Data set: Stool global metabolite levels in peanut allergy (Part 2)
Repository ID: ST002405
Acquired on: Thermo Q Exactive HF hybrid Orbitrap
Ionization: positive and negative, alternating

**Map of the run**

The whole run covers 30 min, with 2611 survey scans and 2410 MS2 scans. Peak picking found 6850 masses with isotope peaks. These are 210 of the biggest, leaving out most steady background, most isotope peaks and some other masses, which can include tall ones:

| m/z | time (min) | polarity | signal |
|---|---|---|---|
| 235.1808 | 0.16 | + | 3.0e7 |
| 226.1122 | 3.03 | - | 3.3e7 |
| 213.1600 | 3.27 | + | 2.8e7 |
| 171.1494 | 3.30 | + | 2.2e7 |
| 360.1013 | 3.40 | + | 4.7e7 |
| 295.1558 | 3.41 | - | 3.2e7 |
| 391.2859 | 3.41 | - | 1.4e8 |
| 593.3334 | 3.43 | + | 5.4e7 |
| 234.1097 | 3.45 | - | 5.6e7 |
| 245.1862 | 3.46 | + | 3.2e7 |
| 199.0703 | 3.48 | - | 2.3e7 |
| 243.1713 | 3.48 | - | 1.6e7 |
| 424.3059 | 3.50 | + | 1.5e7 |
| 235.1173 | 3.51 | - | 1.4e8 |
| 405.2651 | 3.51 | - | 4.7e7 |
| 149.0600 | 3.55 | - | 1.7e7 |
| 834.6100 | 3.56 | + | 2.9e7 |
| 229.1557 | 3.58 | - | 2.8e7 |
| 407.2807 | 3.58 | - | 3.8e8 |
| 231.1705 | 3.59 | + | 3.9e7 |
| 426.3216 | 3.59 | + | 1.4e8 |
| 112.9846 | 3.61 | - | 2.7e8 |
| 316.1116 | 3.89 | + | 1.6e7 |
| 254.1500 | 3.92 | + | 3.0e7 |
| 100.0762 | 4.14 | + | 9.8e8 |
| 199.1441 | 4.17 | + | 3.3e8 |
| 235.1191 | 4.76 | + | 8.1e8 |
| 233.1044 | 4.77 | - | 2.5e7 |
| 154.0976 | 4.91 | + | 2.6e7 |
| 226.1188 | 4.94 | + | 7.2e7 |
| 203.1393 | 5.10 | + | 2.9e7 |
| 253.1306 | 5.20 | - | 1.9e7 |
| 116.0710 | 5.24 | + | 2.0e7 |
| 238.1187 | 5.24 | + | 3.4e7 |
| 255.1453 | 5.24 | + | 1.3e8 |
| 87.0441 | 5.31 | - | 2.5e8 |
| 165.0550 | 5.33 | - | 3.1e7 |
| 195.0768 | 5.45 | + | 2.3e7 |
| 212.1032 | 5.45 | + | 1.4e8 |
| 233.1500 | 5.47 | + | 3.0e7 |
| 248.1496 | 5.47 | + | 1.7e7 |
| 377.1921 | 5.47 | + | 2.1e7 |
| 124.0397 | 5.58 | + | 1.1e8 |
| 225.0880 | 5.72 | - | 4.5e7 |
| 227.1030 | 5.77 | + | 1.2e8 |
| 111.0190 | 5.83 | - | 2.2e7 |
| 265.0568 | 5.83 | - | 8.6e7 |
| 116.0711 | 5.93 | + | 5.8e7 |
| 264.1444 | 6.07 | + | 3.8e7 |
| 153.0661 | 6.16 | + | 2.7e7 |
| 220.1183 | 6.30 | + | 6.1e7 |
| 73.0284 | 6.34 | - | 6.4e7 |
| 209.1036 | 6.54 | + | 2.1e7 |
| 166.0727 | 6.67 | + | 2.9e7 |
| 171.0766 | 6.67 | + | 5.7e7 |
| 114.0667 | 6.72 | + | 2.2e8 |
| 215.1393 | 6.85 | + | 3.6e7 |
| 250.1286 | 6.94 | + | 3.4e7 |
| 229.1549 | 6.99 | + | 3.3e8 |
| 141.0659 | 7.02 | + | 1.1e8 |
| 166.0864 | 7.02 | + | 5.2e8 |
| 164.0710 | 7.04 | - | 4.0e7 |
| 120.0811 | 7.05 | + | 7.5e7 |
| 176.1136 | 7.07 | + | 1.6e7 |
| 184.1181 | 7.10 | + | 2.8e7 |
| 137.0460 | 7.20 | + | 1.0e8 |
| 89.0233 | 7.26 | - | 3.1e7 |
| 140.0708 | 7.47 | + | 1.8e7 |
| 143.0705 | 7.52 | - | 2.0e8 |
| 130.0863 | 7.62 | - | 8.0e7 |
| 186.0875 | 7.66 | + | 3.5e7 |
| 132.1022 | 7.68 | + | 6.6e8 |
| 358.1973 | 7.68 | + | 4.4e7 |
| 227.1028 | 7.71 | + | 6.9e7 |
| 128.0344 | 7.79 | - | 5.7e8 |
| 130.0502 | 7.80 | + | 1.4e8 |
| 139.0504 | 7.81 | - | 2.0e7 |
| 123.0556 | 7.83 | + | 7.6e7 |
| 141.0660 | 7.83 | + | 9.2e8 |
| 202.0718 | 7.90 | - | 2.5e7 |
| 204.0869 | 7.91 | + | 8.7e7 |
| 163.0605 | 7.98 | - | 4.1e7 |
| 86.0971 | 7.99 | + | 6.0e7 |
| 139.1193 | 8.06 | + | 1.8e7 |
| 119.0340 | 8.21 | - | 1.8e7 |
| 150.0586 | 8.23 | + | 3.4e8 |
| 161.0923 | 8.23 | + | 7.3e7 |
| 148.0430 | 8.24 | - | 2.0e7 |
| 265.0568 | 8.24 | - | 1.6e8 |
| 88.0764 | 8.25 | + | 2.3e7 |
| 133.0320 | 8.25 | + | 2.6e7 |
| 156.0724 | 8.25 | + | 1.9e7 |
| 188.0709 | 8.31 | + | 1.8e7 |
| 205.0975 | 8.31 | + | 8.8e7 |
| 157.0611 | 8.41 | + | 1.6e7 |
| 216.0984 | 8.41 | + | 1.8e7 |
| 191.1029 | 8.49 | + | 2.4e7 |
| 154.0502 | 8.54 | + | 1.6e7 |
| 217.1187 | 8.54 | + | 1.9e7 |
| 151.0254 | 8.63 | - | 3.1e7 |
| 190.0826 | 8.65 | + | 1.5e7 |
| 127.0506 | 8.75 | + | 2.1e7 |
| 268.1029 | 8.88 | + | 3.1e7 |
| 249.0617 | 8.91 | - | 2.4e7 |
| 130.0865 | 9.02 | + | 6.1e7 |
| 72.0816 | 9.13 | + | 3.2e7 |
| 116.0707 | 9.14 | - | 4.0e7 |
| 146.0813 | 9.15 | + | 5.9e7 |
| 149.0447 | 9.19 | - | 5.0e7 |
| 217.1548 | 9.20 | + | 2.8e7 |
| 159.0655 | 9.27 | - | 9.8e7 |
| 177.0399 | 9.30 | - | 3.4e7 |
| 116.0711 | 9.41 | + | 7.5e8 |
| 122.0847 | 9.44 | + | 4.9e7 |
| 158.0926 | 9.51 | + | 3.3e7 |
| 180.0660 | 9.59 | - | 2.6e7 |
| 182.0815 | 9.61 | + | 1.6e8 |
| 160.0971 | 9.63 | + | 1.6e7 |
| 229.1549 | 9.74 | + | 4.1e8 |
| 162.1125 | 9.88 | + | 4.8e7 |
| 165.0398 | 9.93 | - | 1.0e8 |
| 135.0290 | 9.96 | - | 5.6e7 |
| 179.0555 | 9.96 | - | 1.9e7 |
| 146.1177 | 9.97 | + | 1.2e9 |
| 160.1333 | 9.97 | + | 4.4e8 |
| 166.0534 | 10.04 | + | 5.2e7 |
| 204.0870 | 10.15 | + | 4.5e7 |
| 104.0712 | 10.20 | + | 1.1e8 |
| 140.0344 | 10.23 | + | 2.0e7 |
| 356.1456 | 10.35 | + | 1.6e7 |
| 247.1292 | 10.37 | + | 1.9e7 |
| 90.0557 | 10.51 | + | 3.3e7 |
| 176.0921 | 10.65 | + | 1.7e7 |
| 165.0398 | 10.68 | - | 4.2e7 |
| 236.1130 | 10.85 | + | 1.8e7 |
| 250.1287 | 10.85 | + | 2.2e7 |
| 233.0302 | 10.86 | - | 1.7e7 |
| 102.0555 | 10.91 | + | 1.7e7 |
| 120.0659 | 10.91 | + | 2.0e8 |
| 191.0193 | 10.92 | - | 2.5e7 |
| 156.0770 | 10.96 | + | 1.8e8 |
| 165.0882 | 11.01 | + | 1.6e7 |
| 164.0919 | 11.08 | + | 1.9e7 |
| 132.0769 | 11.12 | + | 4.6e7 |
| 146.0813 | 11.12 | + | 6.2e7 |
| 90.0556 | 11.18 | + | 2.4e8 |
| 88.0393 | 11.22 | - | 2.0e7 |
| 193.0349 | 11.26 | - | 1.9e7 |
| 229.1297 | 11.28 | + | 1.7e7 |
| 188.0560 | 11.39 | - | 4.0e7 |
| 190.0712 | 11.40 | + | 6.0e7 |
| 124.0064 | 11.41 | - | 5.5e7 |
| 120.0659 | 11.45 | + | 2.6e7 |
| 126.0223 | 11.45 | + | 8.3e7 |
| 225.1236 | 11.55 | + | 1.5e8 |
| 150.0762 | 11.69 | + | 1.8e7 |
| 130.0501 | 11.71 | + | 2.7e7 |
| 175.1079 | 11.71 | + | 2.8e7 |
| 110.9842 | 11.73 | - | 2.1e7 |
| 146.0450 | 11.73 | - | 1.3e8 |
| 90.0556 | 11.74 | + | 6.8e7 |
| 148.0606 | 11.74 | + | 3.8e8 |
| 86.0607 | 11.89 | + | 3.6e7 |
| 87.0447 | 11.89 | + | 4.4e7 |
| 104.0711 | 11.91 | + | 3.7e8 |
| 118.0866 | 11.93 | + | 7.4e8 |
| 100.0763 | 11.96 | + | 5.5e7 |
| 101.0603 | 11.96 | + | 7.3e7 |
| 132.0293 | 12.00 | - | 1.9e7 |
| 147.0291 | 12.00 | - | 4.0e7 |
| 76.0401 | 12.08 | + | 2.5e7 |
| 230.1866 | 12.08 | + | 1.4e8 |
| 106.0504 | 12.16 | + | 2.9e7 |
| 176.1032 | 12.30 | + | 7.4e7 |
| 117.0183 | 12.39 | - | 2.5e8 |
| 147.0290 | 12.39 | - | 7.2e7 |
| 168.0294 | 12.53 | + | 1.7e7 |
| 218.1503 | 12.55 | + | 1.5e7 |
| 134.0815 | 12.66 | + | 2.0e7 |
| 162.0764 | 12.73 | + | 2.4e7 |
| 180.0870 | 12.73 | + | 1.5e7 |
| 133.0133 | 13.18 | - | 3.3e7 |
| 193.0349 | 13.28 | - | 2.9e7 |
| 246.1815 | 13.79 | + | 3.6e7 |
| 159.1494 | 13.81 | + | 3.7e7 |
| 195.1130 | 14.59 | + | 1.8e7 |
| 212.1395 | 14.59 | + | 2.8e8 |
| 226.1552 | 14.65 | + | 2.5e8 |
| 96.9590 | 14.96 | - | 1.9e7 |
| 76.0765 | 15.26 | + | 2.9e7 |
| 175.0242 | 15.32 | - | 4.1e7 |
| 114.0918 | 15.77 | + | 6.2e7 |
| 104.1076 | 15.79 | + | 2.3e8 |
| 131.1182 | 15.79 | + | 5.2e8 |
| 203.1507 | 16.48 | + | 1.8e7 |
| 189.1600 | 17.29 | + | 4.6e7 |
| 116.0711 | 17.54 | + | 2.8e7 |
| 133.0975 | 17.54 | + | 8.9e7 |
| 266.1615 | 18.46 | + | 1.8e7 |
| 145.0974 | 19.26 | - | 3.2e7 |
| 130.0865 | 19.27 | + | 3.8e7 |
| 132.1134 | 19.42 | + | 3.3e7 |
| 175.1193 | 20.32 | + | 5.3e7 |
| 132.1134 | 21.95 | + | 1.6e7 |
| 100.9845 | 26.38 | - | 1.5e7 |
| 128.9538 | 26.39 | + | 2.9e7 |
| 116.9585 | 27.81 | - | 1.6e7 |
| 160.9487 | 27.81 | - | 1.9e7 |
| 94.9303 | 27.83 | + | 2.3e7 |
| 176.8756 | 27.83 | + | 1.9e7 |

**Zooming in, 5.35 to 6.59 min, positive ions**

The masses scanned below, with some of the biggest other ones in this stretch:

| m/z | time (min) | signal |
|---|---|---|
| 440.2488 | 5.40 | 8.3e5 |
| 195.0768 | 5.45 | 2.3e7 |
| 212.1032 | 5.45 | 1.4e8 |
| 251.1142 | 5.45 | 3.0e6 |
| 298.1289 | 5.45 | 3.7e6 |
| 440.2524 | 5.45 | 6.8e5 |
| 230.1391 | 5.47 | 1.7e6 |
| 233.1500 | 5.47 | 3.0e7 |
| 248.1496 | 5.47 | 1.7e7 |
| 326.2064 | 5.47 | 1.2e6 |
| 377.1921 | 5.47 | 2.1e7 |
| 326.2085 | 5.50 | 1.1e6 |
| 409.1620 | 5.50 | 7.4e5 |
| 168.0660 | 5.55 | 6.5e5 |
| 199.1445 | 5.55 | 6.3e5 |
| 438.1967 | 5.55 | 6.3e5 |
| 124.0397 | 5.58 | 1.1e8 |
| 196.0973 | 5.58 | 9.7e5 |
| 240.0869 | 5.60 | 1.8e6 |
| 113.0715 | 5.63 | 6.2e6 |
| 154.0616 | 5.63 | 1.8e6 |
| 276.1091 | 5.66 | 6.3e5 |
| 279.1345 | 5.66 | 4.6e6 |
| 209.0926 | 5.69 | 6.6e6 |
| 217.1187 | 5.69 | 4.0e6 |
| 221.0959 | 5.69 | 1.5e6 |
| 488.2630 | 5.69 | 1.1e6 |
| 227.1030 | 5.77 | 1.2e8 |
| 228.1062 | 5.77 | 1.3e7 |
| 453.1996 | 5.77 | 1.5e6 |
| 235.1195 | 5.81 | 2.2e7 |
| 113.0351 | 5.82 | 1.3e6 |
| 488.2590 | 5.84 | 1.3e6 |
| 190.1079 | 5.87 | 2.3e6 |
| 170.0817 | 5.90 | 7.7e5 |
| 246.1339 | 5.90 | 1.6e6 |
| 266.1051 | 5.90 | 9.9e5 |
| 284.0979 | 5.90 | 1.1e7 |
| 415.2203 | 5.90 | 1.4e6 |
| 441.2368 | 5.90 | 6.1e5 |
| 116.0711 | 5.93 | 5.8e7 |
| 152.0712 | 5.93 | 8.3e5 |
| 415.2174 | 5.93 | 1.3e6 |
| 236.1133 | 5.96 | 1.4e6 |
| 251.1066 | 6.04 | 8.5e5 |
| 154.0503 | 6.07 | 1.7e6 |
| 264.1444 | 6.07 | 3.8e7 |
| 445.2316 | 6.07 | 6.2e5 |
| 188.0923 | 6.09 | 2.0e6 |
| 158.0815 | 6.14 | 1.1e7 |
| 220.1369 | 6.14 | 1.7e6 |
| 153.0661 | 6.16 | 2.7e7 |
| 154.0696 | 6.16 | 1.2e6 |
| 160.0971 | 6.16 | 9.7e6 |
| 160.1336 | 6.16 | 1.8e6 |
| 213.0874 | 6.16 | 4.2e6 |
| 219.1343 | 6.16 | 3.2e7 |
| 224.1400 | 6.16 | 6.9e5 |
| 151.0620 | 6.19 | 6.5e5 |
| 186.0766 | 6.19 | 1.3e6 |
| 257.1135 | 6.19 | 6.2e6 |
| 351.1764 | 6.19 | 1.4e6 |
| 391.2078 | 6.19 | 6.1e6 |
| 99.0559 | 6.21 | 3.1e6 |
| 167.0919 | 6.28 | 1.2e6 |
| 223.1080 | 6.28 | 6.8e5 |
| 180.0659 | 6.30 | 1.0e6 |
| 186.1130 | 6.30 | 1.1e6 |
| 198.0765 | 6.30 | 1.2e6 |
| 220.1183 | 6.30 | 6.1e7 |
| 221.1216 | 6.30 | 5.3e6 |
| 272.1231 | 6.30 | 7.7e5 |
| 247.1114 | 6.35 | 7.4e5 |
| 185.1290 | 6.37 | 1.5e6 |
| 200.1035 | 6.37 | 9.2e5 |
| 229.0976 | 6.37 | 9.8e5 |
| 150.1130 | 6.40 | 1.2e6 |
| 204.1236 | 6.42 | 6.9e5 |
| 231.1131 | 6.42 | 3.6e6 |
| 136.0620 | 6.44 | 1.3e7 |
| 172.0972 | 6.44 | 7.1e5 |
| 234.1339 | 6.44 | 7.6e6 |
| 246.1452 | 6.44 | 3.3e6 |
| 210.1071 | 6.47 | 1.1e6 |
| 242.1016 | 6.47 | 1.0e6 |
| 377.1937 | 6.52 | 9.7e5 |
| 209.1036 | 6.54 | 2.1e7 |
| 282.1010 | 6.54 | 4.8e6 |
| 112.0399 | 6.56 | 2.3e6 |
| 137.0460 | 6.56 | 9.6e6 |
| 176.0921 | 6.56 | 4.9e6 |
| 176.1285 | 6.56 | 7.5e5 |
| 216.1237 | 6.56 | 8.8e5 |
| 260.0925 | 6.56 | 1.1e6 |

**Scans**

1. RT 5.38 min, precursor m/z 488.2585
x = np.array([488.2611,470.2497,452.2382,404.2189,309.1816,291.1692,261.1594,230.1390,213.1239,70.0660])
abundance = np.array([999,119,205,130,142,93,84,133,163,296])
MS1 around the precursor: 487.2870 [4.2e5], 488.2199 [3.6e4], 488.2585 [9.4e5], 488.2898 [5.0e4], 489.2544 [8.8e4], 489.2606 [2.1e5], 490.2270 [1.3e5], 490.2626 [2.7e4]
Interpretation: Neutral losses: H2O to 470.2497, 2 H2O to 452.2382. Small ions: 70.0660 C4H8N+. Possible markers: 70.0660 (proline immonium). Ranked ion formulas (unconfirmed): C22H38N3O9+ 0.24. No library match.

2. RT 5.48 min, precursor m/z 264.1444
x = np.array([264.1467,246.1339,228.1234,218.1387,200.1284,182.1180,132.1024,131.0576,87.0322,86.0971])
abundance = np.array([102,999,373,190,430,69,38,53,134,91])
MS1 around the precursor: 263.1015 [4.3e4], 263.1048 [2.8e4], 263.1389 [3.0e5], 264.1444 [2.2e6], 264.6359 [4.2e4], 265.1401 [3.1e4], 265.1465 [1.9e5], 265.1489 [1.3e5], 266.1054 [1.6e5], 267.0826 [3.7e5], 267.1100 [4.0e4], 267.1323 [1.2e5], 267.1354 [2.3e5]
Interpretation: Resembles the [M+H]+ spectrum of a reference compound (CC(C)CC(NC(C=O)C(O)C(O)C(O)CO)C(=O)O, m/z 294.1547); the precursor differs by -CH2O. Likely C11H21NO6, observed as [M+H]+. Treat the relationship as a lead only.
Annotated peaks: 86.0971 C5H12N+ | 132.1024 C6H14NO2+ | 182.1180 C10H16NO2+ | 200.1284 C10H18NO3+ | 218.1387 C10H20NO4+ | 228.1234 C11H18NO4+ | 246.1339 C11H20NO5+ | 264.1467 precursor

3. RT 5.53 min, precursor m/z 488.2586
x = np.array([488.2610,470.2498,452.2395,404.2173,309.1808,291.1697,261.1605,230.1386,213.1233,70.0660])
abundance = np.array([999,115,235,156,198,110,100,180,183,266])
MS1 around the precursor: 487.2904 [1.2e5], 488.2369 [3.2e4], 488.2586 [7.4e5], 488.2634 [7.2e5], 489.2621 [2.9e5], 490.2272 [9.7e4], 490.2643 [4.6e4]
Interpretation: Neutral losses: H2O to 470.2498, 2 H2O to 452.2395. Small ions: 70.0660 C4H8N+. Possible markers: 70.0660 (proline immonium). Ranked ion formulas (unconfirmed): C26H38N3O4S+ 0.49; C22H38N3O9+ 0.23. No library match. The spectrum may be mixed.

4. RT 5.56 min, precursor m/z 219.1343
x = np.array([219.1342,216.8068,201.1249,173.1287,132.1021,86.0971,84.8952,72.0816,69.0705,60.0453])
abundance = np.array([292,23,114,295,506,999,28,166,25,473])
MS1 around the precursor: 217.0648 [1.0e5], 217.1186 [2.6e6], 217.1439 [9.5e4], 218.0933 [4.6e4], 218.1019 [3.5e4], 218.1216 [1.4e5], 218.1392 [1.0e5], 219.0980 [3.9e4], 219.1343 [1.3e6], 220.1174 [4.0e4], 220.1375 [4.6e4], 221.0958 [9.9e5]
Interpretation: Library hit: Serylleucine; C9H18N2O4; [M+H]+; CC(C)CC(NC(=O)C(N)CO)C(=O)O. The spectrum does not separate it from Ser-Ile (CCC(C)C(NC(=O)C(N)CO)C(=O)O).
Annotated peaks: 60.0453 C2H6NO+ | 69.0705 C5H9+ | 72.0816 C4H10N+ | 86.0971 C5H12N+ | 132.1021 C6H14NO2+ | 173.1287 C8H17N2O2+ | 201.1249 C9H17N2O3+ | 219.1342 precursor

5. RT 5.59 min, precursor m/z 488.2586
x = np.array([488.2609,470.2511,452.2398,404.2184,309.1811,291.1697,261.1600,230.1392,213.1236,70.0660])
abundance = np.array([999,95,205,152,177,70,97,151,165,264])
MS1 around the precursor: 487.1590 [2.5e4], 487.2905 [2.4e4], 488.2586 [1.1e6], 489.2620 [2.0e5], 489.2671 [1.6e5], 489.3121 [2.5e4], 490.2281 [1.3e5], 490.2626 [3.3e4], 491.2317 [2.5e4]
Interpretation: Neutral losses: 2 H2O to 452.2398. Small ions: 70.0660 C4H8N+. Possible markers: 70.0660 (proline immonium). Ranked ion formulas (unconfirmed): C22H38N3O9+ 0.25. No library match.

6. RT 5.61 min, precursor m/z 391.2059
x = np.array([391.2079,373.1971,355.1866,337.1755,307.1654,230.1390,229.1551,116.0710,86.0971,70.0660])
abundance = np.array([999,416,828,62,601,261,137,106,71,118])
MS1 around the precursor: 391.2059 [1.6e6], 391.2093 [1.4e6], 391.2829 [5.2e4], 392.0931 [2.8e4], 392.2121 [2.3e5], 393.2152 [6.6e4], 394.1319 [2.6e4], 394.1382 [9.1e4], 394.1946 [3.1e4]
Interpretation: Likely formula C17H30N2O8 ([M+H]+, ion C17H31N2O8+). Estimated probability 0.97.
Annotated peaks: 70.0660 C4H8N+ | 86.0971 C5H12N+ | 116.0710 C5H10NO2+ | 229.1551 C11H21N2O3+ | 230.1390 C11H20NO4+ | 307.1654 C16H23N2O4+ | 337.1755 C17H25N2O5+ | 355.1866 C17H27N2O6+ | 373.1971 C17H29N2O7+ | 391.2079 precursor
Structure candidates for C17H30N2O8 [M+H]+, most likely first: CC(C)CC(NCC(=O)C(O)C(O)C(O)CO)C(=O)N1CCCC1C(=O)O (in silico) (0.15) | none of these (0.85)

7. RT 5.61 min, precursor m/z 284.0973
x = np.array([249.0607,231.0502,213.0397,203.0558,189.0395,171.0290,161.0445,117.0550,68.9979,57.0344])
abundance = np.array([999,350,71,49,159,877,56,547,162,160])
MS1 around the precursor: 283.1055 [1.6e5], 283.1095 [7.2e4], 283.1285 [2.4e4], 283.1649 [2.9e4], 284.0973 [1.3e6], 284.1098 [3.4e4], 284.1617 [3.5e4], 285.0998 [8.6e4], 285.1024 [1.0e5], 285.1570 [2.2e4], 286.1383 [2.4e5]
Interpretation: Likely formula C9H14O9 ([M+NH4]+, ion C9H18NO9+). Estimated probability 0.95.
Annotated peaks: 57.0344 C3H5O+ | 68.9979 C3HO2+ | 117.0550 C5H9O3+ | 161.0445 C6H9O5+ | 171.0290 C7H7O5+ | 189.0395 C7H9O6+ | 203.0558 C8H11O6+ | 213.0397 C9H9O6+ | 231.0502 C9H11O7+ | 249.0607 C9H13O8+

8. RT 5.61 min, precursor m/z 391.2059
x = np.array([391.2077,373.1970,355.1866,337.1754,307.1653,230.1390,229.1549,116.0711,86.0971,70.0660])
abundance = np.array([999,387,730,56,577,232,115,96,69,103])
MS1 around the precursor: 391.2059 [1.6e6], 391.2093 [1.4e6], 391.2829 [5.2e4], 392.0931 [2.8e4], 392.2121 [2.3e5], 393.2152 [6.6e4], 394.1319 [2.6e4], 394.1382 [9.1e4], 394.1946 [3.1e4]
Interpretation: Likely formula C17H30N2O8 ([M+H]+, ion C17H31N2O8+). Estimated probability 0.97.
Annotated peaks: 70.0660 C4H8N+ | 86.0971 C5H12N+ | 116.0711 C5H10NO2+ | 229.1549 C11H21N2O3+ | 230.1390 C11H20NO4+ | 307.1653 C16H23N2O4+ | 337.1754 C17H25N2O5+ | 355.1866 C17H27N2O6+ | 373.1970 C17H29N2O7+ | 391.2077 precursor
Structure candidates for C17H30N2O8 [M+H]+, most likely first: CC(C)CC(NCC(=O)C(O)C(O)C(O)CO)C(=O)N1CCCC1C(=O)O (in silico) (0.15) | none of these (0.85)

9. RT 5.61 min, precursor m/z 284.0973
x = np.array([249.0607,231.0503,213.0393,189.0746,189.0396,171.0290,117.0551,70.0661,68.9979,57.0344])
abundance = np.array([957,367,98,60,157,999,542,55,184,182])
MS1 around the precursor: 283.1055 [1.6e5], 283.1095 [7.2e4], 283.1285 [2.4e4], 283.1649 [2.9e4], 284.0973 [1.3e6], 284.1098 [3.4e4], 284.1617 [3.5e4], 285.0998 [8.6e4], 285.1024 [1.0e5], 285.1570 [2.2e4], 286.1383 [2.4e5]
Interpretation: Likely formula C9H14O9 ([M+NH4]+, ion C9H18NO9+). Estimated probability 0.95.
Annotated peaks: 57.0344 C3H5O+ | 68.9979 C3HO2+ | 117.0551 C5H9O3+ | 171.0290 C7H7O5+ | 189.0396 C7H9O6+ | 213.0393 C9H9O6+ | 231.0503 C9H11O7+ | 249.0607 C9H13O8+

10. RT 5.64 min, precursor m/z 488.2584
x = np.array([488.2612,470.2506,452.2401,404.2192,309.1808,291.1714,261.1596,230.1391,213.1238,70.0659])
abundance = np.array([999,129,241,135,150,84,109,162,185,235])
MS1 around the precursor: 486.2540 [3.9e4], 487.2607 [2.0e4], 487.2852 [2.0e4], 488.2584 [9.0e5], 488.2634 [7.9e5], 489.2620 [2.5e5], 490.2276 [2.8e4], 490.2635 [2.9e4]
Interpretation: Small ions: 70.0659 C4H8N+. Possible markers: 70.0659 (proline immonium). Ranked ion formulas (unconfirmed): C22H38N3O9+ 0.23. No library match.

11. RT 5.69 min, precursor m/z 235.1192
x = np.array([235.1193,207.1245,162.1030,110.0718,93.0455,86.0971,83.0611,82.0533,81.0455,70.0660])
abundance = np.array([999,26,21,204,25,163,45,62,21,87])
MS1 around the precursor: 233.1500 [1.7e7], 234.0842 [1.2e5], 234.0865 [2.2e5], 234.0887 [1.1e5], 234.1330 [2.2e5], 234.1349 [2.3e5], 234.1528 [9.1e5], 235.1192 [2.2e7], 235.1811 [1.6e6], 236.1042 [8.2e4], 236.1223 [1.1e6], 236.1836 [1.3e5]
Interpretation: Formula C11H14N4O2, ion [M+H]+. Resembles Cyclo(his-pro) (O=C1NC(Cc2cnc[nH]2)C(=O)N2CCCC12) but not peak for peak; possibly an isomer.
Annotated peaks: 70.0660 C4H8N+ | 81.0455 C4H5N2+ | 83.0611 C4H7N2+ | 93.0455 C5H5N2+ | 110.0718 C5H8N3+ | 162.1030 C9H12N3+ | 207.1245 C10H15N4O+ | 235.1193 precursor

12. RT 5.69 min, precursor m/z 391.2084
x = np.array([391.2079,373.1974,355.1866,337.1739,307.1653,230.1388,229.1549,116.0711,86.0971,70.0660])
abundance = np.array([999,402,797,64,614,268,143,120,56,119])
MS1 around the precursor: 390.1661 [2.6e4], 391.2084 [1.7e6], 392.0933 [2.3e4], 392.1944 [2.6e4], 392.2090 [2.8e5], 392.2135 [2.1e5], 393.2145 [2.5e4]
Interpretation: Likely formula C17H30N2O8 ([M+H]+, ion C17H31N2O8+). Estimated probability 0.97.
Annotated peaks: 70.0660 C4H8N+ | 86.0971 C5H12N+ | 116.0711 C5H10NO2+ | 229.1549 C11H21N2O3+ | 230.1388 C11H20NO4+ | 307.1653 C16H23N2O4+ | 355.1866 C17H27N2O6+ | 373.1974 C17H29N2O7+ | 391.2079 precursor
Structure candidates for C17H30N2O8 [M+H]+, most likely first: CC(C)CC(NCC(=O)C(O)C(O)C(O)CO)C(=O)N1CCCC1C(=O)O (in silico) (0.15) | none of these (0.85)

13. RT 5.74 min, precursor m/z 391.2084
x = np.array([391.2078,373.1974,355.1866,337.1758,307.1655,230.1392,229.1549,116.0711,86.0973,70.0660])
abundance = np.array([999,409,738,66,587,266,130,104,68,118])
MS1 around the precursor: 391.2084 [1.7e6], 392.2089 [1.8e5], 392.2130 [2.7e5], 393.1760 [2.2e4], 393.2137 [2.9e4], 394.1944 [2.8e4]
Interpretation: Likely formula C17H30N2O8 ([M+H]+, ion C17H31N2O8+). Estimated probability 0.96.
Annotated peaks: 70.0660 C4H8N+ | 86.0973 C5H12N+ | 116.0711 C5H10NO2+ | 229.1549 C11H21N2O3+ | 230.1392 C11H20NO4+ | 307.1655 C16H23N2O4+ | 337.1758 C17H25N2O5+ | 355.1866 C17H27N2O6+ | 373.1974 C17H29N2O7+ | 391.2078 precursor
Structure candidates for C17H30N2O8 [M+H]+, most likely first: CC(C)CC(NCC(=O)C(O)C(O)C(O)CO)C(=O)N1CCCC1C(=O)O (in silico) (0.15) | none of these (0.85)

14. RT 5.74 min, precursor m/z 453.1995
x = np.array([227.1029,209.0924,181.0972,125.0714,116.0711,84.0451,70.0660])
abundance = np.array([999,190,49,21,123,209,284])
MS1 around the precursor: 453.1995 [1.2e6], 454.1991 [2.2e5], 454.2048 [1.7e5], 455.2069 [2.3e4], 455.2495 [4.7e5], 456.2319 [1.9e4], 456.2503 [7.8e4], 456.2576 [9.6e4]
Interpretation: Composition C20H29N4O8+; not identified further. Estimated probability 0.93.
Annotated peaks: 70.0660 C4H8N+ | 84.0451 C4H6NO+ | 116.0711 C5H10NO2+ | 181.0972 C9H13N2O2+ | 209.0924 C10H13N2O3+ | 227.1029 C10H15N2O4+

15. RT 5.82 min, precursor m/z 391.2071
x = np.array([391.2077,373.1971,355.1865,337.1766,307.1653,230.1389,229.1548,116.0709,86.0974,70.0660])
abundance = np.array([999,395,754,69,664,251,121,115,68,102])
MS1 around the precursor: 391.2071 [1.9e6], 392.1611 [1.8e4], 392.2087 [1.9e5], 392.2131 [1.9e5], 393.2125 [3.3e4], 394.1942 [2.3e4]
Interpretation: Likely formula C17H30N2O8 ([M+H]+, ion C17H31N2O8+). Estimated probability 0.97. Class: Carboxylic acids and derivatives.
Annotated peaks: 70.0660 C4H8N+ | 86.0974 C5H12N+ | 116.0709 C5H10NO2+ | 229.1548 C11H21N2O3+ | 230.1389 C11H20NO4+ | 307.1653 C16H23N2O4+ | 337.1766 C17H25N2O5+ | 355.1865 C17H27N2O6+ | 373.1971 C17H29N2O7+ | 391.2077 precursor
Structure candidates for C17H30N2O8 [M+H]+, most likely first: CC(C)CC(NCC(=O)C(O)C(O)C(O)CO)C(=O)N1CCCC1C(=O)O (in silico) (0.15) | none of these (0.85)

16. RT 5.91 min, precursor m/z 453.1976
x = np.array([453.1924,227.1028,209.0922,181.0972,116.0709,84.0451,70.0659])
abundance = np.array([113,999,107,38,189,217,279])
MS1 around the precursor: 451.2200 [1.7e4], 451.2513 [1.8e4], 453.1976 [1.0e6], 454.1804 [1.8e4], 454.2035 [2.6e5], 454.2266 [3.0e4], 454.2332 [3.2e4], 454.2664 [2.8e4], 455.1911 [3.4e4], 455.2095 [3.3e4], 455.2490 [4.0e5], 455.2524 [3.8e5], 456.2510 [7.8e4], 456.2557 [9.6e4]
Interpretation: Composition C20H29N4O8+; not identified further. Estimated probability 0.93.
Annotated peaks: 70.0659 C4H8N+ | 84.0451 C4H6NO+ | 116.0709 C5H10NO2+ | 209.0922 C10H13N2O3+ | 227.1028 C10H15N2O4+

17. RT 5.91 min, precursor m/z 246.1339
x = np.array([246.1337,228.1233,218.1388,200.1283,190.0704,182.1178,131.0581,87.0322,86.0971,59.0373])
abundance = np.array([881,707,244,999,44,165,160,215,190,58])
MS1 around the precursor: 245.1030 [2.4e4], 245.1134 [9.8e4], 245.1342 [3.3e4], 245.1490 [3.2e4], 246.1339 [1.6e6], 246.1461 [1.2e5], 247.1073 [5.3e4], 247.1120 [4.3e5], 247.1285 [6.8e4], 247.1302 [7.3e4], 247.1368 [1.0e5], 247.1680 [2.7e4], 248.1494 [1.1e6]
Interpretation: Composition C11H20NO5+; not identified further. Estimated probability 1.00.
Annotated peaks: 86.0971 C5H12N+ | 182.1178 C10H16NO2+ | 190.0704 C7H12NO5+ | 200.1283 C10H18NO3+ | 218.1388 C10H20NO4+ | 228.1233 C11H18NO4+ | 246.1337 precursor

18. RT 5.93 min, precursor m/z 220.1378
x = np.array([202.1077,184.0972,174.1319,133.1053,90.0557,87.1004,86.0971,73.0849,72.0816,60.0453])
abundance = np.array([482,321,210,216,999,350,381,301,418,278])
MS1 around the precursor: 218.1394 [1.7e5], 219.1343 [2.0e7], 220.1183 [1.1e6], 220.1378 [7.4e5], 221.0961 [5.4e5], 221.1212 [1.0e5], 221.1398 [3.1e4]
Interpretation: Tentatively Leu-Ser, CC(C)CC(N)C(=O)NC(CO)C(=O)O or a related isomer (C9H18N2O4, [M+H]+). The selected precursor is its M+1 isotope peak. Estimated probability 0.51. The spectrum may be mixed.

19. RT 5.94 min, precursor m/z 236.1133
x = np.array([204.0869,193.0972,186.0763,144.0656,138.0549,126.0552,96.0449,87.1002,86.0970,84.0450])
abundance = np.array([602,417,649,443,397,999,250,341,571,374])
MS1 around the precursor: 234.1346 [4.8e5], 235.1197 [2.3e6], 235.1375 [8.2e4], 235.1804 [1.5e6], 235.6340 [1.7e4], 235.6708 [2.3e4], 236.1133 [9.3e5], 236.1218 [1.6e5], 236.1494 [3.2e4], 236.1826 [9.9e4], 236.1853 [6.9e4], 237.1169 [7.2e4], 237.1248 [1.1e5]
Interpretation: [M+H]+ of C9H17NO6; probably Methyl 2-acetamido-2-deoxy-glucopyranoside, COC1OC(CO)C(O)C(O)C1NC(C)=O or a near isomer. Estimated probability 0.80.
Annotated peaks: 84.0450 C4H6NO+ | 86.0970 C5H12N+ | 96.0449 C5H6NO+ | 126.0552 C6H8NO2+ | 138.0549 C7H8NO2+ | 144.0656 C6H10NO3+ | 186.0763 C8H12NO4+ | 204.0869 C8H14NO5+
Structure candidates for C9H17NO6 [M+H]+, most likely first: Methyl 2-acetamido-2-deoxy-glucopyranoside, COC1OC(CO)C(O)C(O)C1NC(C)=O (0.24) | COC1OC(CO)C(O)C(NC(C)=O)C1O (0.04) | COC1OC(C(O)CO)C(O)C1NC(C)=O (0.03) | none of these (0.69)

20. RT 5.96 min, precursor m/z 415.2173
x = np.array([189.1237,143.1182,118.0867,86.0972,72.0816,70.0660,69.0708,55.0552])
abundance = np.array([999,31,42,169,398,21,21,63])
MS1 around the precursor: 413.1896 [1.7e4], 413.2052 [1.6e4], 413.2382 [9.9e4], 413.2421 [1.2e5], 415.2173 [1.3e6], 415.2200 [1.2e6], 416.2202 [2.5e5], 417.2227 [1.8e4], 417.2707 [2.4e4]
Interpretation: Small ions: 86.0972 C5H12N+, 72.0816 C4H10N+, 55.0552 C4H7+. Possible markers: 86.0972 (leucine or isoleucine immonium). Formula: undetermined. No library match.

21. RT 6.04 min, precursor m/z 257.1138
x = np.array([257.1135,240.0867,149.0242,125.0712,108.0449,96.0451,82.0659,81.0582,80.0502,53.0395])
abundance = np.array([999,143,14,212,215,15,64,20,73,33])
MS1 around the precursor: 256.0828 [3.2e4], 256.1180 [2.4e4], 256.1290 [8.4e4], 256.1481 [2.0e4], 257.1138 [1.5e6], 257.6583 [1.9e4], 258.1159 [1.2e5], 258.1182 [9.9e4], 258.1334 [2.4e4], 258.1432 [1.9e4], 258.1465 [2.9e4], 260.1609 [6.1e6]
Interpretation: Likely formula C11H16N2O5 ([M+H]+, ion C11H17N2O5+). Estimated probability 0.76.
Annotated peaks: 53.0395 C4H5+ | 80.0502 C5H6N+ | 82.0659 C5H8N+ | 96.0451 C5H6NO+ | 108.0449 C6H6NO+ | 125.0712 C6H9N2O+ | 149.0242 C8H5O3+ | 240.0867 C11H14NO5+ | 257.1135 precursor
Structure candidates for C11H16N2O5 [M+H]+, most likely first: 1-(beta-Ribofuranosyl)-1,4-dihydronicotinamide, NC(=O)C1=CN(C2OC(CO)C(O)C2O)C=CC1 (0.49) | none of these (0.51)

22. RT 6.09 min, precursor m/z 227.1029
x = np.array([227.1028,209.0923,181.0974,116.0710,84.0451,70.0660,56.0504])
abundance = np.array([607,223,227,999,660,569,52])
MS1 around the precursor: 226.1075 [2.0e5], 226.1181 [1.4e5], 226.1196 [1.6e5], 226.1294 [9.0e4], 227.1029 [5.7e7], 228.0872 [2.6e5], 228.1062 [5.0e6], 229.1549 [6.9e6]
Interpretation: Neutral formula C10H14N2O4 ([M+H]+); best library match PyroGlu-Pro, SMILES O=C1CCC(C(=O)N2CCCC2C(=O)O)N1.
Annotated peaks: 56.0504 C3H6N+ | 70.0660 C4H8N+ pyrrolinium (proline/pyrrolidine immonium) | 84.0451 C4H6NO+ from *C1CCC(=O)N1 | 116.0710 C5H10NO2+ | 181.0974 C9H13N2O2+ | 209.0923 C10H13N2O3+ | 227.1028 precursor

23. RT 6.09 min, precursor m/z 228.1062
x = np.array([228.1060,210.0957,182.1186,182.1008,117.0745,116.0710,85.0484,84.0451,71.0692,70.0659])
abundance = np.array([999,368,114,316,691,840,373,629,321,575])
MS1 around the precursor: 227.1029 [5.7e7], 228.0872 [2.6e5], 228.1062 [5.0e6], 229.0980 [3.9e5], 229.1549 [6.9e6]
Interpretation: Composition C10H15N2O4+; not identified further. The selected precursor is its M+1 isotope peak.

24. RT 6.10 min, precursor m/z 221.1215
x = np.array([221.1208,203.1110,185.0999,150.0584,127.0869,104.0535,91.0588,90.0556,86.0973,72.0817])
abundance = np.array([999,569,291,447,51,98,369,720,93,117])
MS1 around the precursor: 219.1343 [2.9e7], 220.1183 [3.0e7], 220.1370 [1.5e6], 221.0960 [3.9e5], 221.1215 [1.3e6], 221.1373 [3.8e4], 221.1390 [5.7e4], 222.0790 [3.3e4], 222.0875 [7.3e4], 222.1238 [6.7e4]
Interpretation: Composition C9H18NO5+; not identified further. The selected precursor is its M+1 isotope peak.

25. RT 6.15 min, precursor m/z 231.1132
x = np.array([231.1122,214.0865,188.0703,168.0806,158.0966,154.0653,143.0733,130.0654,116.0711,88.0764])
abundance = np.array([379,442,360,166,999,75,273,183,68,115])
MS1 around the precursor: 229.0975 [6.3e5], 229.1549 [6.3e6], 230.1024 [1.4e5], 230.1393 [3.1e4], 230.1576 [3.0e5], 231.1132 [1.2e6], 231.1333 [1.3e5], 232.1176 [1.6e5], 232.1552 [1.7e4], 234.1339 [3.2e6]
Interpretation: Tetrahydroharman-3-carboxylic acid, C13H14N2O2, [M+H]+, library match (level 2). SMILES CC1NC(C(=O)O)Cc2c1[nH]c1ccccc21.
Annotated peaks: 130.0654 C9H8N+ indolylmethyl (quinolinium) | 143.0733 C10H9N+• | 154.0653 C11H8N+ | 158.0966 C11H12N+ | 168.0806 C12H10N+ | 188.0703 C11H10NO2+ | 214.0865 C13H12NO2+ | 231.1122 precursor

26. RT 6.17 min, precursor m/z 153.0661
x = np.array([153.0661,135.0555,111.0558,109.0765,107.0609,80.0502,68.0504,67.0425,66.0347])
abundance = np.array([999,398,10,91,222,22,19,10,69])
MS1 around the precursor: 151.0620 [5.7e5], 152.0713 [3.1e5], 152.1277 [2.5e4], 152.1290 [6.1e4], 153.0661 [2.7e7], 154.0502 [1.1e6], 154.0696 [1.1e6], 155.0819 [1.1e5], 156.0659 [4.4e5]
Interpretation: Likely formula C7H8N2O2 ([M+H]+, ion C7H9N2O2+). Estimated probability 0.98.
Annotated peaks: 66.0347 C4H4N+ | 68.0504 C4H6N+ | 80.0502 C5H6N+ | 107.0609 C6H7N2+ | 109.0765 C6H9N2+ | 135.0555 C7H7N2O+ | 153.0661 precursor
Structure candidates for C7H8N2O2 [M+H]+, most likely first: 3-(1-methylimidazol-4-yl)prop-2-enoic acid, Cn1cnc(C=CC(=O)O)c1 (0.12) | 3-(2-methyl-1H-imidazol-5-yl)prop-2-enoic acid, Cc1ncc(C=CC(=O)O)[nH]1 (0.05) | none of these (0.83)

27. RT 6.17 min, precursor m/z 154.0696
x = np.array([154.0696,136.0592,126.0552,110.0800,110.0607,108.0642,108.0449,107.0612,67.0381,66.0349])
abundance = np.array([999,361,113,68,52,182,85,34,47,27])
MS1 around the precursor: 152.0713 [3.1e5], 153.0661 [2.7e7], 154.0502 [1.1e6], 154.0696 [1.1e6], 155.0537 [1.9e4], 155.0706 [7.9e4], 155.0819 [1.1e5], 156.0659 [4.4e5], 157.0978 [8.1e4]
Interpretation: Composition C7H9N2O2+; not identified further. The selected precursor is its M+1 isotope peak. The spectrum may be mixed.

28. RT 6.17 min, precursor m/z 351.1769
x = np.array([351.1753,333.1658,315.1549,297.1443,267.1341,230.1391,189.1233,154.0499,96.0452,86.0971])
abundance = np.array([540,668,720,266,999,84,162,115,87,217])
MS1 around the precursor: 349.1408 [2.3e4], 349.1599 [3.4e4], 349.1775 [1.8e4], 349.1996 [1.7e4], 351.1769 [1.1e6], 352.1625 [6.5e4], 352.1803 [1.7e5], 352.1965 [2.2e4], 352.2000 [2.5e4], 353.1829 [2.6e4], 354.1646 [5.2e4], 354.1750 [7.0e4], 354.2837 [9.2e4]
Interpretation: Likely formula C14H26N2O8 ([M+H]+, ion C14H27N2O8+). Estimated probability 0.80.
Annotated peaks: 86.0971 C5H12N+ | 96.0452 C5H6NO+ | 154.0499 C7H8NO3+ | 189.1233 C8H17N2O3+ | 230.1391 C11H20NO4+ | 267.1341 C13H19N2O4+ | 297.1443 C14H21N2O5+ | 315.1549 C14H23N2O6+ | 333.1658 C14H25N2O7+ | 351.1753 precursor
Structure candidates for C14H26N2O8 [M+H]+, most likely first: CC(C)CC(NC(=O)CNCC(=O)C(O)C(O)C(O)CO)C(=O)O (in silico) (0.09) | CC(C)CC(NC(=O)CNC(C=O)C(O)C(O)C(O)CO)C(=O)O (in silico) (0.08) | none of these (0.83)

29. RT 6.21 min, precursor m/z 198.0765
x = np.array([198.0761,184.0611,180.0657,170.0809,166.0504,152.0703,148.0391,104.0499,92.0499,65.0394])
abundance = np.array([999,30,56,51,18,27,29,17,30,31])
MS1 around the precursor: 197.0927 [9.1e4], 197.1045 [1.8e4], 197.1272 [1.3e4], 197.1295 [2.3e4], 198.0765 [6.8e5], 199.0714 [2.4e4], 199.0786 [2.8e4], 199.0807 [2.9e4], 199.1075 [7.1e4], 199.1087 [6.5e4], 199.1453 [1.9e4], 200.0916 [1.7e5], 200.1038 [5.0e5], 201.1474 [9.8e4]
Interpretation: Likely formula C9H11NO4 ([M+H]+, ion C9H12NO4+). Estimated probability 0.91.
Annotated peaks: 65.0394 C5H5+ | 92.0499 C6H6N+ | 104.0499 C7H6N+ | 148.0391 C8H6NO2+ | 152.0703 C8H10NO2+ | 166.0504 C8H8NO3+ | 170.0809 C8H12NO3+ | 180.0657 C9H10NO3+ | 184.0611 C8H10NO4+ | 198.0761 precursor
Structure candidates for C9H11NO4 [M+H]+, most likely first: COC(=O)c1c(CO)cnc(C)c1O (0.06) | methyl 2,6-bis(hydroxymethyl)pyridine-4-carboxylate, COC(=O)c1cc(CO)nc(CO)c1 (0.04) | none of these (0.90)

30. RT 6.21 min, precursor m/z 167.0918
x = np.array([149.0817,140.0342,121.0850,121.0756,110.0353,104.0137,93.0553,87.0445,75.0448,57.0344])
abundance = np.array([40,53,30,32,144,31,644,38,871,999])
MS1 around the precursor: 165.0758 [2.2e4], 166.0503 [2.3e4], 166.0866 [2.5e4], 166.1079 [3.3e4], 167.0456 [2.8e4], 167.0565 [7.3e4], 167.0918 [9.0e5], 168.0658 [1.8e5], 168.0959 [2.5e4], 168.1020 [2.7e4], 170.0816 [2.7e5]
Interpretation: Likely Diglycerol, OCC(O)COCC(O)CO (C6H14O5, [M+H]+). Estimated probability 0.71. Class: Glycerolipids.
Annotated peaks: 57.0344 C3H5O+ | 75.0448 C3H7O2+ | 93.0553 C3H9O3+ | 149.0817 C6H13O4+
Structure candidates for C6H14O5 [M+H]+, most likely first: Diglycerol, OCC(O)COCC(O)CO (0.71) | none of these (0.29)

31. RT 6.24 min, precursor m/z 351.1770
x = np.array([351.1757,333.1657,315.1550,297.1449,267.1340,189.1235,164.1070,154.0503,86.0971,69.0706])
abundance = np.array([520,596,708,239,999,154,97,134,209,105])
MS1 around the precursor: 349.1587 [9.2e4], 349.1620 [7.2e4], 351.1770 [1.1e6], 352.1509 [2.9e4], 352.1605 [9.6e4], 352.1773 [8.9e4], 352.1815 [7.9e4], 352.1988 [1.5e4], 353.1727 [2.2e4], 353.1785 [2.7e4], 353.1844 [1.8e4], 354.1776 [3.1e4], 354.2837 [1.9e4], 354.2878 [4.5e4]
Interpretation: Likely formula C14H26N2O8 ([M+H]+, ion C14H27N2O8+). Estimated probability 0.80.
Annotated peaks: 69.0706 C5H9+ | 86.0971 C5H12N+ | 154.0503 C7H8NO3+ | 164.1070 C10H14NO+ | 189.1235 C8H17N2O3+ | 267.1340 C13H19N2O4+ | 297.1449 C14H21N2O5+ | 315.1550 C14H23N2O6+ | 333.1657 C14H25N2O7+ | 351.1757 precursor
Structure candidates for C14H26N2O8 [M+H]+, most likely first: CC(C)CC(NC(=O)CNCC(=O)C(O)C(O)C(O)CO)C(=O)O (in silico) (0.09) | CC(C)CC(NC(=O)CNC(C=O)C(O)C(O)C(O)CO)C(=O)O (in silico) (0.08) | none of these (0.83)

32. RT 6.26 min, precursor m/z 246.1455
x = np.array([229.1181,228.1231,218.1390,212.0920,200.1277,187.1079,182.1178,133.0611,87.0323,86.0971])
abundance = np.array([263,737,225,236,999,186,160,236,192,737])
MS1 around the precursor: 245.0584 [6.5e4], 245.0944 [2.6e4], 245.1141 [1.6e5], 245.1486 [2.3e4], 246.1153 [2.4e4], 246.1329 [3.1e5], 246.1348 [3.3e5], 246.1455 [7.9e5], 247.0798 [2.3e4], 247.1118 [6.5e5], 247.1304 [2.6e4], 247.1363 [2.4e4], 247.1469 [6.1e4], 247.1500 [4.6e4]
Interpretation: Likely formula C10H19N3O4 ([M+H]+, ion C10H20N3O4+). Estimated probability 0.95.
Annotated peaks: 86.0971 C5H12N+ | 133.0611 C4H9N2O3+ | 187.1079 C8H15N2O3+ | 229.1181 C10H17N2O4+

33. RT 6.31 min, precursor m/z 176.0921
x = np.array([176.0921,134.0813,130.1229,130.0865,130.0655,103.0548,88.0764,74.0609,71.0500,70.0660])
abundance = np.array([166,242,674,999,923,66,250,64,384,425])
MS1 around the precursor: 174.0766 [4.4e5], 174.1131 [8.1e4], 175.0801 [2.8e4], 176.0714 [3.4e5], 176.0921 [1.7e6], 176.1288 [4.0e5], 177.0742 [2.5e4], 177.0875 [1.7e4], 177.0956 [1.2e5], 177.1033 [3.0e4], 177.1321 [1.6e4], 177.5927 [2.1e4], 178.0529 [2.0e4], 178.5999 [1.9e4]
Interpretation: Likely formula C7H13NO4 ([M+H]+, ion C7H14NO4+). Estimated probability 0.96.
Annotated peaks: 70.0660 C4H8N+ | 71.0500 C4H7O+ | 74.0609 C3H8NO+ | 88.0764 C4H10NO+ | 130.0865 C6H12NO2+ | 134.0813 C5H12NO3+ | 176.0921 precursor

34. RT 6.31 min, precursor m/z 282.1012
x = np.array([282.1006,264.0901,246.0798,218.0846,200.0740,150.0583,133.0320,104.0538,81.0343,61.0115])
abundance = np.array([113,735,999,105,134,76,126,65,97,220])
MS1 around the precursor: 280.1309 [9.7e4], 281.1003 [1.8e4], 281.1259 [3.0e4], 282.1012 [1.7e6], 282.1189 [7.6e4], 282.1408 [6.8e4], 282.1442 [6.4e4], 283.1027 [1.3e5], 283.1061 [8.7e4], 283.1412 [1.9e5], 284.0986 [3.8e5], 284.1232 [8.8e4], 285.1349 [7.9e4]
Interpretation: Likely formula C10H19NO6S ([M+H]+, ion C10H20NO6S+). Estimated probability 0.98. Class: Carboxylic acids and derivatives.
Annotated peaks: 61.0115 C2H5S+ | 81.0343 C5H5O+ | 104.0538 C4H10NS+ | 133.0320 C5H9O2S+ | 150.0583 C5H12NO2S+ | 200.0740 C9H14NO2S+ | 218.0846 C9H16NO3S+ | 246.0798 C10H16NO4S+ | 264.0901 C10H18NO5S+ | 282.1006 precursor
Structure candidates for C10H19NO6S [M+H]+, most likely first: CSCCC(NC(=O)C(O)CC(O)CO)C(=O)O (in silico) (0.06) | CSCCC(NCC(=O)C(O)C(O)CO)C(=O)O (0.05) | none of these (0.89)

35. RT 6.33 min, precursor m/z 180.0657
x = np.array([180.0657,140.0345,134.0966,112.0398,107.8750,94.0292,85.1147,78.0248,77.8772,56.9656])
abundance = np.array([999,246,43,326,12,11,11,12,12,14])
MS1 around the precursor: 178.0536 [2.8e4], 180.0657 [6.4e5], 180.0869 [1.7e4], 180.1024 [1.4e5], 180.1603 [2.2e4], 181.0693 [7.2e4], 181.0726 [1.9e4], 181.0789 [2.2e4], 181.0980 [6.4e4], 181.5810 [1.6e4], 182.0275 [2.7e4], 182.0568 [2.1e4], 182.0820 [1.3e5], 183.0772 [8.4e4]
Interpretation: Elutes with scan 29, whose fragments include this mass, so it may be a piece formed before the scan. Going by this scan only: Likely formula C9H9NO3 ([M+H]+, ion C9H10NO3+). Estimated probability 0.79.
Annotated peaks: 112.0398 C5H6NO2+ | 140.0345 C6H6NO3+ | 180.0657 precursor

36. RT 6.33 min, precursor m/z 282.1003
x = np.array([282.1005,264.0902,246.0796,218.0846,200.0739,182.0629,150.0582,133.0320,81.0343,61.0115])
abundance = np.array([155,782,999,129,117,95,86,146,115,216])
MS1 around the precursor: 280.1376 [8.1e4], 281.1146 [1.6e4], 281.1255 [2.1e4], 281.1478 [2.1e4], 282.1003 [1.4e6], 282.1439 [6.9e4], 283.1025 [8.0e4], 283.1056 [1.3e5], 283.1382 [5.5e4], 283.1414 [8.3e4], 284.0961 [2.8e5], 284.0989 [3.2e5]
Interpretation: Likely formula C10H19NO6S ([M+H]+, ion C10H20NO6S+). Estimated probability 0.98.
Annotated peaks: 61.0115 C2H5S+ | 81.0343 C5H5O+ | 133.0320 C5H9O2S+ | 150.0582 C5H12NO2S+ | 182.0629 C9H12NOS+ | 200.0739 C9H14NO2S+ | 218.0846 C9H16NO3S+ | 246.0796 C10H16NO4S+ | 264.0902 C10H18NO5S+ | 282.1005 precursor
Structure candidates for C10H19NO6S [M+H]+, most likely first: CSCCC(NC(=O)C(O)CC(O)CO)C(=O)O (in silico) (0.06) | CSCCC(NCC(=O)C(O)C(O)CO)C(=O)O (0.05) | none of these (0.89)

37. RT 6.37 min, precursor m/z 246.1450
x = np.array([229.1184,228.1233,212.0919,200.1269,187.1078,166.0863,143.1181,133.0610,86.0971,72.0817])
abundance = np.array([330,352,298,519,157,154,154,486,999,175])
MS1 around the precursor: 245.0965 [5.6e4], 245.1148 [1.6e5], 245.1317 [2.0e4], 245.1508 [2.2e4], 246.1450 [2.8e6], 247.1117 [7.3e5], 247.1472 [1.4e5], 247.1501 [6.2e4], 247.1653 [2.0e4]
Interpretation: Likely formula C10H19N3O4 ([M+H]+, ion C10H20N3O4+). Estimated probability 0.95. Class: Carboxylic acids and derivatives.
Annotated peaks: 72.0817 C4H10N+ | 86.0971 C5H12N+ | 133.0610 C4H9N2O3+ | 143.1181 C7H15N2O+ | 166.0863 C9H12NO2+ | 187.1078 C8H15N2O3+ | 229.1184 C10H17N2O4+

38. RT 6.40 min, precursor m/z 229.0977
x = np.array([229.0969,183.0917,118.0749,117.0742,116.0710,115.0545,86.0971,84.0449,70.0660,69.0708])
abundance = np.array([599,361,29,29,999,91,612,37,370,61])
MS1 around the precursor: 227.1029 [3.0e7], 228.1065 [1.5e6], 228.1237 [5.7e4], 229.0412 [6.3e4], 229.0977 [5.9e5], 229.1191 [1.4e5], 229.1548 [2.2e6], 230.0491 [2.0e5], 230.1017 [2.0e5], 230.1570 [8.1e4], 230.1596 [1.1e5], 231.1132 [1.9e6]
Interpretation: Ion formula probably C13H13N2O2+. This spectrum alone may not be enough to confirm it. The spectrum may be mixed.

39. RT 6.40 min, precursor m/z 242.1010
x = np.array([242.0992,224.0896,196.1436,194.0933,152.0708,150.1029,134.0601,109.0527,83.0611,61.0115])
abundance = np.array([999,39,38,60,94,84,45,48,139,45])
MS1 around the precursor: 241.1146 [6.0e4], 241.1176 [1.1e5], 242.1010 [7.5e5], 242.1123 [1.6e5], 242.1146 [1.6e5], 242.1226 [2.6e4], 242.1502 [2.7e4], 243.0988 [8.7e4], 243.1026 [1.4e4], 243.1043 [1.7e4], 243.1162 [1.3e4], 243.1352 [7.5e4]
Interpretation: Ion formula probably C9H17NNaO5+. A better scan would help confirm this.

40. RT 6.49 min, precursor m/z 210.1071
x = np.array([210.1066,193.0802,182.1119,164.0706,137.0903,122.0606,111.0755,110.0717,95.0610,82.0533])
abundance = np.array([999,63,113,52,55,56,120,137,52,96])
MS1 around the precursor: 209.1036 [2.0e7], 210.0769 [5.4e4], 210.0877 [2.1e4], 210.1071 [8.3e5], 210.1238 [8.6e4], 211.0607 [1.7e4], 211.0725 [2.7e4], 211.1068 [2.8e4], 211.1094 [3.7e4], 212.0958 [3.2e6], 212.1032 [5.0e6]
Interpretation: Neutral losses: NH3 to 193.0802, CO to 182.1119. Small ions: 95.0610 C5H7N2+. Formula: undetermined. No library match.

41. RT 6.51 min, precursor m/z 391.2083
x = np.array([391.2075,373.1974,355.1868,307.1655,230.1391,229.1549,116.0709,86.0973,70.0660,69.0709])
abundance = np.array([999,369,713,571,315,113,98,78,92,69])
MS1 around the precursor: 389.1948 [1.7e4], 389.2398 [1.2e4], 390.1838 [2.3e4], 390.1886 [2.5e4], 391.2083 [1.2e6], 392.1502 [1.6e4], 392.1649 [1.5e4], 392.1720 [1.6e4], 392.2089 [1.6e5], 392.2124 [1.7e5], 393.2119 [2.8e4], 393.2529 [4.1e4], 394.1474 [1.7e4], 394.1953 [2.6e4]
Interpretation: Likely formula C17H30N2O8 ([M+H]+, ion C17H31N2O8+). Estimated probability 0.97.
Annotated peaks: 69.0709 C5H9+ | 70.0660 C4H8N+ | 86.0973 C5H12N+ | 116.0709 C5H10NO2+ | 229.1549 C11H21N2O3+ | 230.1391 C11H20NO4+ | 307.1655 C16H23N2O4+ | 355.1868 C17H27N2O6+ | 373.1974 C17H29N2O7+ | 391.2075 precursor
Structure candidates for C17H30N2O8 [M+H]+, most likely first: CC(C)CC(NCC(=O)C(O)C(O)C(O)CO)C(=O)N1CCCC1C(=O)O (in silico) (0.15) | none of these (0.85)

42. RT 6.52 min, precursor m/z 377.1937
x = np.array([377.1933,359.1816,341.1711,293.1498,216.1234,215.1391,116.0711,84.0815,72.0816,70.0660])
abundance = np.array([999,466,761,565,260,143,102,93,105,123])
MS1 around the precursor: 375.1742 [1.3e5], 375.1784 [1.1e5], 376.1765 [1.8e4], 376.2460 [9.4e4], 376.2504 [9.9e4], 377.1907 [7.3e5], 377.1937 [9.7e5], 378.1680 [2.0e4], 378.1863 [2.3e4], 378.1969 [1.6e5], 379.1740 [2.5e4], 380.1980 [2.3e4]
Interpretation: Likely formula C16H28N2O8 ([M+H]+, ion C16H29N2O8+). Estimated probability 0.92. Class: Carboxylic acids and derivatives.
Annotated peaks: 70.0660 C4H8N+ | 72.0816 C4H10N+ | 84.0815 C5H10N+ | 116.0711 C5H10NO2+ | 215.1391 C10H19N2O3+ | 216.1234 C10H18NO4+ | 293.1498 C15H21N2O4+ | 341.1711 C16H25N2O6+ | 359.1816 C16H27N2O7+ | 377.1933 precursor
Structure candidates for C16H28N2O8 [M+H]+, most likely first: CC(C)C(NCC(=O)C(O)C(O)C(O)CO)C(=O)N1CCCC1C(=O)O (in silico) (0.09) | CC(C)C(NCC1(O)OC(CO)C(O)C1O)C(=O)N1CCCC1C(=O)O (in silico) (0.05) | none of these (0.86)

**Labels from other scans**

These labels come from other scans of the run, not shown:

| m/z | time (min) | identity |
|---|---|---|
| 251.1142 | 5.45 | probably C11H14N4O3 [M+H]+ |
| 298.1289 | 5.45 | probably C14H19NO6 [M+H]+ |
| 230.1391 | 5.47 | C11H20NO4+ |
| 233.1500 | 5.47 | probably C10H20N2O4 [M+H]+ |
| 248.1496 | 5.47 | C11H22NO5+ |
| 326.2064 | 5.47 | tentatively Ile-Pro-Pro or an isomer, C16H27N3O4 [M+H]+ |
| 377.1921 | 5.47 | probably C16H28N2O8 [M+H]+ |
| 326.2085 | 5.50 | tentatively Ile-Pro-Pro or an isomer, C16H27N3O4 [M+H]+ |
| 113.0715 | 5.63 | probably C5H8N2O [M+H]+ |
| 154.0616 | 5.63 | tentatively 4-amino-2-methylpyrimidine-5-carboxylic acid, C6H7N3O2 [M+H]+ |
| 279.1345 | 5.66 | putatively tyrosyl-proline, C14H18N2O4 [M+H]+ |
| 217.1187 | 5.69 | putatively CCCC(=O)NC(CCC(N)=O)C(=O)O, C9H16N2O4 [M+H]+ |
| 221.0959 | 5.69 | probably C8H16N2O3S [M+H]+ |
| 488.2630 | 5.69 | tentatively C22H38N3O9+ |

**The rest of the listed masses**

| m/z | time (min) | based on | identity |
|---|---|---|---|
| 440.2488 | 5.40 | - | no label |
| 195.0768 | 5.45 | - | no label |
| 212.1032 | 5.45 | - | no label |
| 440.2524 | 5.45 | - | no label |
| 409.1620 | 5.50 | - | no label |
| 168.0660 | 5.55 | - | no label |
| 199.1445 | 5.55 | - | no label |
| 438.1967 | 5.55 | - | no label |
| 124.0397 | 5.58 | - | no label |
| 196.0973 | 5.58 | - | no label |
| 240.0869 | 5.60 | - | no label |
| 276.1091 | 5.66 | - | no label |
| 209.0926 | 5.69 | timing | probably [M+H-H2O]+ of the molecule that gives 227.1030 (putatively PyroGlu-Pro) |
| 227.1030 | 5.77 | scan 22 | putatively PyroGlu-Pro, C10H14N2O4 [M+H]+ |
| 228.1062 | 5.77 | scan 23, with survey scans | probably an isotope peak of 227.1030 |
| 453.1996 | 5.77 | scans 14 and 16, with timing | probably [2M+H]+ of the molecule that gives 227.1030 (putatively PyroGlu-Pro) |
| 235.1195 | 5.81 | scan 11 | tentatively Cyclo(his-pro) or an isomer, C11H14N4O2 [M+H]+ |
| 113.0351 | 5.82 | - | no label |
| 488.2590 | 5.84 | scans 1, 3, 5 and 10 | no label |
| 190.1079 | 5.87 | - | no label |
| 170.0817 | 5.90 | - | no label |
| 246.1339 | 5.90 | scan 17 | C11H20NO5+ |
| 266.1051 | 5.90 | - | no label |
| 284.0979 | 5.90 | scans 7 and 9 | probably C9H14O9 [M+NH4]+ |
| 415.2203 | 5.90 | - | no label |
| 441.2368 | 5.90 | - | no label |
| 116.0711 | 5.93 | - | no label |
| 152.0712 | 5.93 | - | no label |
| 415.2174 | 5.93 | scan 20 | no label |
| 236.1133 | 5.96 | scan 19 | likely Methyl 2-acetamido-2-deoxy-glucopyranoside or an isomer, C9H17NO6 [M+H]+ |
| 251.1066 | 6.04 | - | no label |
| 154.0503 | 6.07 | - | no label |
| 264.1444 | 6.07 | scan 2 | probably C11H21NO6 [M+H]+ |
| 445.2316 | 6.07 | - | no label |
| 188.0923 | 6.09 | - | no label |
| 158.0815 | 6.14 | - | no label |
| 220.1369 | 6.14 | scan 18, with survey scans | probably an isotope peak of 219.1343 |
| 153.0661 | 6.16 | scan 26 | probably C7H8N2O2 [M+H]+ |
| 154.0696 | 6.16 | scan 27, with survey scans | probably an isotope peak of 153.0661 |
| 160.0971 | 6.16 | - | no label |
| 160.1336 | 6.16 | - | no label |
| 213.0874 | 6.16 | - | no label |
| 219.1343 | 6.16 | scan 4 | putatively Serylleucine or an isomer, C9H18N2O4 [M+H]+ |
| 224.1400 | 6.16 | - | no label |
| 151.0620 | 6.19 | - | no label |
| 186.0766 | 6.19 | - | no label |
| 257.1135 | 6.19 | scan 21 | probably C11H16N2O5 [M+H]+ |
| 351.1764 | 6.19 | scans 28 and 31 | probably C14H26N2O8 [M+H]+ |
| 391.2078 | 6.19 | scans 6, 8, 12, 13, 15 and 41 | probably C17H30N2O8 [M+H]+ |
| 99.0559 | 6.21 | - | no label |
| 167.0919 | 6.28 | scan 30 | likely Diglycerol, C6H14O5 [M+H]+ |
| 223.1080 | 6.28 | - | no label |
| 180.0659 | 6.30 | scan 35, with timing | C9H10NO3+, probably an in-source fragment of the molecule that gives 198.0765 (C9H11NO4) |
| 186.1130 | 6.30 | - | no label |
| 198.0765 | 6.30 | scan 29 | probably C9H11NO4 [M+H]+ |
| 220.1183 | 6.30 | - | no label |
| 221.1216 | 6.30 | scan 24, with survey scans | probably an isotope peak of 220.1183 |
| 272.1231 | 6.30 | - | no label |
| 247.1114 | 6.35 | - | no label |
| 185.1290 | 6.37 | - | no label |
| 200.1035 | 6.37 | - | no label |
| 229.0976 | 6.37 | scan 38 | tentatively C13H13N2O2+ (the spectrum may be mixed) |
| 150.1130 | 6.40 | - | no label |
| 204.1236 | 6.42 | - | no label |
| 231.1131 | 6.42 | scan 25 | putatively Tetrahydroharman-3-carboxylic acid, C13H14N2O2 [M+H]+ |
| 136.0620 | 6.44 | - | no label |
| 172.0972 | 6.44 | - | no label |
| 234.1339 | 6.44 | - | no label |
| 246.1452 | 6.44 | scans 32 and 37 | probably C10H19N3O4 [M+H]+ |
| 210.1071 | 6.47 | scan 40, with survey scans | probably an isotope peak of 209.1036 |
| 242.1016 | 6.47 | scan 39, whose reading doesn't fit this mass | no label |
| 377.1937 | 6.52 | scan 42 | probably C16H28N2O8 [M+H]+ |
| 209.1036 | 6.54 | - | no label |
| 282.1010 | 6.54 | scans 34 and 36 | probably C10H19NO6S [M+H]+ |
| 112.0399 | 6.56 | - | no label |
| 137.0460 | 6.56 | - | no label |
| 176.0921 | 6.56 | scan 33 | probably C7H13NO4 [M+H]+ |
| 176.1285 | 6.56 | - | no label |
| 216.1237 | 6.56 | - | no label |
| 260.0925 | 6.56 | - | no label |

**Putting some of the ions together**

- At 5.77 min, 3 masses probably come from one molecule, putatively PyroGlu-Pro (C10H14N2O4): 227.1030 [M+H]+, 209.0926 [M+H-H2O]+ and 453.1996 [2M+H]+.
- At 6.30 min, 2 masses probably come from one molecule, C9H11NO4: 198.0765 [M+H]+ and 180.0659 fragment.